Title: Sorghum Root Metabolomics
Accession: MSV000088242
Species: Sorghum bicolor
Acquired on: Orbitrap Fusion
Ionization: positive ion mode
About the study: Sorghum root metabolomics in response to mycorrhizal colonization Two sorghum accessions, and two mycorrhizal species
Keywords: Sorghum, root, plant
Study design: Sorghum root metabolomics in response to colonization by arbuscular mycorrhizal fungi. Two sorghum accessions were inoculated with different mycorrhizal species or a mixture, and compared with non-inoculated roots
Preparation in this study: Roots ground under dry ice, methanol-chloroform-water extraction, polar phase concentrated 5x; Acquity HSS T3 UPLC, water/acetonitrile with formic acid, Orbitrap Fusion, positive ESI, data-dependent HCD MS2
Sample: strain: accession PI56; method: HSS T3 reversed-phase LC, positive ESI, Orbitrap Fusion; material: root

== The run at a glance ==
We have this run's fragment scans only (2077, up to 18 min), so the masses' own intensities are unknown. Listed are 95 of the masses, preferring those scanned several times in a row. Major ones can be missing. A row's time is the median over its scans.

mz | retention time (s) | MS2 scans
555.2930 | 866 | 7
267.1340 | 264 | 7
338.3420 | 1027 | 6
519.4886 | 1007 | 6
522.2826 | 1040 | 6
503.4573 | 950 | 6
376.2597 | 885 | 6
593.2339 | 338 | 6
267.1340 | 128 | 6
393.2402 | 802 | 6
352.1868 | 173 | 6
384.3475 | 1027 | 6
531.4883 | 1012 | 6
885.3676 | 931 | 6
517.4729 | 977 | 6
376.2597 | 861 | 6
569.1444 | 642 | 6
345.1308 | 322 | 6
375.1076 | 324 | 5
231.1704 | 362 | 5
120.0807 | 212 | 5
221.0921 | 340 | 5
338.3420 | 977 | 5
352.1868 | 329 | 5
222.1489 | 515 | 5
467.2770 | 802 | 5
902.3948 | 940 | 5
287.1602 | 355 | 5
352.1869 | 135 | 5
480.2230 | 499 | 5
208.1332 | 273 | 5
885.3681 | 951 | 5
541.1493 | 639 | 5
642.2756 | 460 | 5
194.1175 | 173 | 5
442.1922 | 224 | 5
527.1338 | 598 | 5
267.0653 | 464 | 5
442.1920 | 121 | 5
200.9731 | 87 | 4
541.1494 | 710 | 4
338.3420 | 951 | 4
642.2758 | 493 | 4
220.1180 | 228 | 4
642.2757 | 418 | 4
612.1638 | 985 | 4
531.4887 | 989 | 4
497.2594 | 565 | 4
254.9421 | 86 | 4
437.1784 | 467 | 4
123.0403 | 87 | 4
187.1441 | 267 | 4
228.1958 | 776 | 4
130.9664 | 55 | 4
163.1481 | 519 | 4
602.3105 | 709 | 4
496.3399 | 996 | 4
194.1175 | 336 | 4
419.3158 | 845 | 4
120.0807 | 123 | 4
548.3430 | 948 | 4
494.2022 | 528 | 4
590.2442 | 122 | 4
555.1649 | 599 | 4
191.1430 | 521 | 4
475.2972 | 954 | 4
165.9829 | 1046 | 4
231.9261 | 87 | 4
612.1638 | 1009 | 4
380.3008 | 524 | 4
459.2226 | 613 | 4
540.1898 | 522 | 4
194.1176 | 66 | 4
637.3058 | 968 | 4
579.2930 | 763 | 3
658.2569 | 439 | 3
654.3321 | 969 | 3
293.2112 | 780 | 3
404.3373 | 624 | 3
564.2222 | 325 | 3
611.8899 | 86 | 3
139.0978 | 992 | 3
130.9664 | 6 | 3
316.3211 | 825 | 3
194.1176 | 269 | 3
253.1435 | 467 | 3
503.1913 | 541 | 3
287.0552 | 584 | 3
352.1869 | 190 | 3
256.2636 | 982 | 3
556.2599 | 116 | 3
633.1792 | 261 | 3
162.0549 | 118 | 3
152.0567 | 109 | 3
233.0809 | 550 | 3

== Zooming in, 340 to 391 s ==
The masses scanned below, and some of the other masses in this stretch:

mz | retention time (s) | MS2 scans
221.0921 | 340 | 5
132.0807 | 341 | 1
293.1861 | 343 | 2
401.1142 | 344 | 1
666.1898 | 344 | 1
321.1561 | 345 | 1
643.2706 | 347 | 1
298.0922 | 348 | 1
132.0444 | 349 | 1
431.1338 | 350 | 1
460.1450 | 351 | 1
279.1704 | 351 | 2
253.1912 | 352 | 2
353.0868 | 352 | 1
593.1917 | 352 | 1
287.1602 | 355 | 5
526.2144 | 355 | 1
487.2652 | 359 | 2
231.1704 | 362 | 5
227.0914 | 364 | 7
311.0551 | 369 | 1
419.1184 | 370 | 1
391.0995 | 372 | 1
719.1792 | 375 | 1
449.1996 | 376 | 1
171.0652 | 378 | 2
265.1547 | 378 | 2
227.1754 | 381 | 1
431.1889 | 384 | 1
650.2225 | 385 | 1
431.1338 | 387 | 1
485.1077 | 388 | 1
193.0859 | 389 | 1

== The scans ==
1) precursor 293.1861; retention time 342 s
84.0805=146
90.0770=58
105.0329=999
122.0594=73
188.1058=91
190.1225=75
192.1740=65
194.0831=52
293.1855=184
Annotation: Likely formula C16H25N2O3 ([M]+, ion C16H25N2O3+). Estimated probability 0.86.
Possible structures for C16H25N2O3 [M]+ (probability):
- C[N+](C)(C)CCCCC(NC(=O)c1ccccc1)C(=O)O (in silico), p=0.15
- something else, p=0.85

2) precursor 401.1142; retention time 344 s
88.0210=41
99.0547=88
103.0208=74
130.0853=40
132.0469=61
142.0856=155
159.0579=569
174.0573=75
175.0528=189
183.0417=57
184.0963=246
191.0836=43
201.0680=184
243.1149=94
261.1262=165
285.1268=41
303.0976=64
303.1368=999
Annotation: Tentatively S-acetylphosphopantotheine, CC(=O)SCCNC(=O)CCNC(=O)C(O)C(C)(C)COP(=O)(O)O (C13H25N2O8PS, [M+H]+). Estimated probability 0.69.
Possible structures for C13H25N2O8PS [M+H]+ (probability):
- S-acetylphosphopantotheine, CC(=O)SCCNC(=O)CCNC(=O)C(O)C(C)(C)COP(=O)(O)O, p=0.69
- something else, p=0.31

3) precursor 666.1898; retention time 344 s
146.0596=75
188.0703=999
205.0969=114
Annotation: Formula only (level 4): ion C34H26F2N7O6+; adduct uncertain.

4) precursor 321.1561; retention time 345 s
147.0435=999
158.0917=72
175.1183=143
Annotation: Likely formula C15H20N4O4 ([M+H]+, ion C15H21N4O4+). Estimated probability 1.00.
Possible structures for C15H20N4O4 [M+H]+ (probability):
- N=C(N)NCCCC(NC(=O)C=Cc1ccc(O)cc1)C(=O)O (in silico), p=0.11
- NC(N)=NCCCC(N)C(=O)OC(=O)C=Cc1ccc(O)cc1, p=0.04
- N=C(NCCCC(N)C(=O)O)NC(=O)C=Cc1ccc(O)cc1 (in silico), p=0.04
- something else, p=0.81

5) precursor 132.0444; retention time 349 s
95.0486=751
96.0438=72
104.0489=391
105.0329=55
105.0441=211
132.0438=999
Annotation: Tentative composition C8H6NO+. Possibly formed in the source.

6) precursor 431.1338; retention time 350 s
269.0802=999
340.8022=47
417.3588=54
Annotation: Tentative composition C22H23O9+. Estimated probability 0.89.

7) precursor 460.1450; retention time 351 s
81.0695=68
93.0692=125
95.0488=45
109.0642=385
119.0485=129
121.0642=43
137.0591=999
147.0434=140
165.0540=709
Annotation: Ion C19H26NO12+; neutral C19H22O12, RDBE 9; structure open.

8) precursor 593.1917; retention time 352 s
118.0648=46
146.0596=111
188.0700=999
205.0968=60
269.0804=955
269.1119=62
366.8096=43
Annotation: Tentative formulas, best first: C26H33N4O10S+, score 0.09.

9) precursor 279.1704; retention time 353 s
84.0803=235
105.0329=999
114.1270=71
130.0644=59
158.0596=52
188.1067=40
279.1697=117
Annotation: The ion is C15H23N2O3+. Estimated probability 0.99.
Possible structures for C15H22N2O3 [M+H]+ (probability):
- ethyl (2S)-6-amino-2-benzamidohexanoate, CCOC(=O)C(CCCCN)NC(=O)c1ccccc1, p=0.07
- CN(C)CCCCC(NC(=O)c1ccccc1)C(=O)O (in silico), p=0.06
- something else, p=0.87

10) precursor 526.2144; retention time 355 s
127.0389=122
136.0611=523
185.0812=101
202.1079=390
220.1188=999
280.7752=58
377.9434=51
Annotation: Likely formula C22H31N5O10 ([M+H]+, ion C22H32N5O10+). Estimated probability 0.76.

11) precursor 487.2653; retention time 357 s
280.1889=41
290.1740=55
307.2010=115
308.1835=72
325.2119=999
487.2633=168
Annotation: Tentative composition C23H39N2O9+.

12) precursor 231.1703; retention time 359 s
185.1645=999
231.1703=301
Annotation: Likely formula C11H22N2O3 ([M+H]+, ion C11H23N2O3+). Estimated probability 0.89.

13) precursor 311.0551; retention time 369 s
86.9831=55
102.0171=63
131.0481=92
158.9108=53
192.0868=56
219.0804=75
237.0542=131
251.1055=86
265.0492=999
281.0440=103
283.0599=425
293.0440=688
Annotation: Likely formula C17H10O6 ([M+H]+, ion C17H11O6+). Estimated probability 0.79.
Possible structures for C17H10O6 [M+H]+ (probability):
- OCc1c2cocc2c(O)c2c1oc1cc3occc3c(O)c12, p=0.09
- Sterigmatin, O=c1c2c(O)cccc2oc2cc3c(c(O)c12)C1C=COC1O3, p=0.09
- 2,3,10,11-tetrahydroxybenzo[a]xanthen-12-one, O=c1c2c(O)c(O)ccc2oc2ccc3cc(O)c(O)cc3c12, p=0.07
- De-O-methylsterigmatocystin, O=c1c2c(O)cccc2oc2c3c(cc(O)c12)OC1OC=CC31, p=0.05
- something else, p=0.70

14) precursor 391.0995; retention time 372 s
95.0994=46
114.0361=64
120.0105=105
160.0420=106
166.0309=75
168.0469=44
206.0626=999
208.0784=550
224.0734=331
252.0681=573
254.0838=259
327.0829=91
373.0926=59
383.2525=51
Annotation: Tentative formulas, best first: C15H23N2O6S2+, score 0.65; C18H20ClN4O2S+, score 0.12. The first would be C15H22N2O6S2 as [M+H]+.

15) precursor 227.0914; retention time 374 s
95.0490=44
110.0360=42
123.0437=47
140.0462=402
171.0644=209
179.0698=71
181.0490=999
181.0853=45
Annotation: Tentatively COc1cc(C(=O)CCO)cc(OC)c1O or a related isomer (C11H14O5, [M+H]+). Estimated probability 0.52.
Possible structures for C11H14O5 [M+H]+ (probability):
- COc1cc(C(=O)CCO)cc(OC)c1O, p=0.31
- 3-hydroxy-1-(3-hydroxy-4,5-dimethoxyphenyl)propan-1-one, COc1cc(C(=O)CCO)cc(O)c1OC, p=0.04
- something else, p=0.65

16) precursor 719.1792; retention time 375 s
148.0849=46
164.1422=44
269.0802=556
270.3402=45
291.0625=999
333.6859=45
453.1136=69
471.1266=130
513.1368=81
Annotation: Tentative composition C31H36NaO18+. Another ion of the same compound would help confirm this.

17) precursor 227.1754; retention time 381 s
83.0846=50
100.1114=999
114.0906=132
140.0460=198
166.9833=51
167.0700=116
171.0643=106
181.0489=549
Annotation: Tentative composition C12H23N2O2+. Estimated probability 0.74.

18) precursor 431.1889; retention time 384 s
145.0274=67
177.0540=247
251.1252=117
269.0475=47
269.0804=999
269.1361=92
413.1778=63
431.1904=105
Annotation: Tentative composition C18H32NaO10+. Much of the strong signal is not assigned to this ion.

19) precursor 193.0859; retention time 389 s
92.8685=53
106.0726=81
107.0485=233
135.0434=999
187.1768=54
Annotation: Likely formula C11H12O3 ([M+H]+, ion C11H13O3+). Estimated probability 0.88.
Possible structures for C11H12O3 [M+H]+ (probability):
- Piperonyl acetone, CC(=O)CCc1ccc2c(c1)OCO2, p=0.37
- Helional, CC(C=O)Cc1ccc2c(c1)OCO2, p=0.07
- something else, p=0.56

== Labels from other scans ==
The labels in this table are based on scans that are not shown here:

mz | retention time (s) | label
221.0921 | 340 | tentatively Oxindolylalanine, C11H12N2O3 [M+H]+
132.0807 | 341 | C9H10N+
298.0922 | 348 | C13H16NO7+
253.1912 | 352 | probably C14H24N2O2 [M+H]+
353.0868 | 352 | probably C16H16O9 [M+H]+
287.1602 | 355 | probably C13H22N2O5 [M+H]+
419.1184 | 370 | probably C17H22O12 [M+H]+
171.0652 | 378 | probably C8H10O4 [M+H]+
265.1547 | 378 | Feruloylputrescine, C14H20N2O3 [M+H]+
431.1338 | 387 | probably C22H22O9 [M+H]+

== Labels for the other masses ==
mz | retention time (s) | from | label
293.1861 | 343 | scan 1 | probably C16H25N2O3 [M]+
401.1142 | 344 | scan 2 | tentatively S-acetylphosphopantotheine, C13H25N2O8PS [M+H]+
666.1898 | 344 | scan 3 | C34H26F2N7O6+
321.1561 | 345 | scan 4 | probably C15H20N4O4 [M+H]+
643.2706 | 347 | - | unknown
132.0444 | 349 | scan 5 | tentatively C8H6NO+
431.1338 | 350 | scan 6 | tentatively C22H23O9+
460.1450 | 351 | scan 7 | C19H26NO12+
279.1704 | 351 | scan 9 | C15H23N2O3+
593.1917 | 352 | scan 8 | unknown
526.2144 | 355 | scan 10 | probably C22H31N5O10 [M+H]+
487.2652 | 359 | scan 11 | tentatively C23H39N2O9+
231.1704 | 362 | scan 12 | probably C11H22N2O3 [M+H]+
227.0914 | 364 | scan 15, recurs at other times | tentatively COc1cc(C(=O)CCO)cc(OC)c1O or an isomer, C11H14O5 [M+H]+ (perhaps background, or a peak's tail)
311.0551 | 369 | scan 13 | probably C17H10O6 [M+H]+
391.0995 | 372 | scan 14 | unknown
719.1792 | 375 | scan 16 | tentatively C31H36NaO18+
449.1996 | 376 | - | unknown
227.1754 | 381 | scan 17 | tentatively C12H23N2O2+
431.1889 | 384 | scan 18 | tentatively C18H32NaO10+ (the spectrum may be mixed)
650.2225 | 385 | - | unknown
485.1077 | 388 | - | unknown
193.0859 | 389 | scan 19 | probably C11H12O3 [M+H]+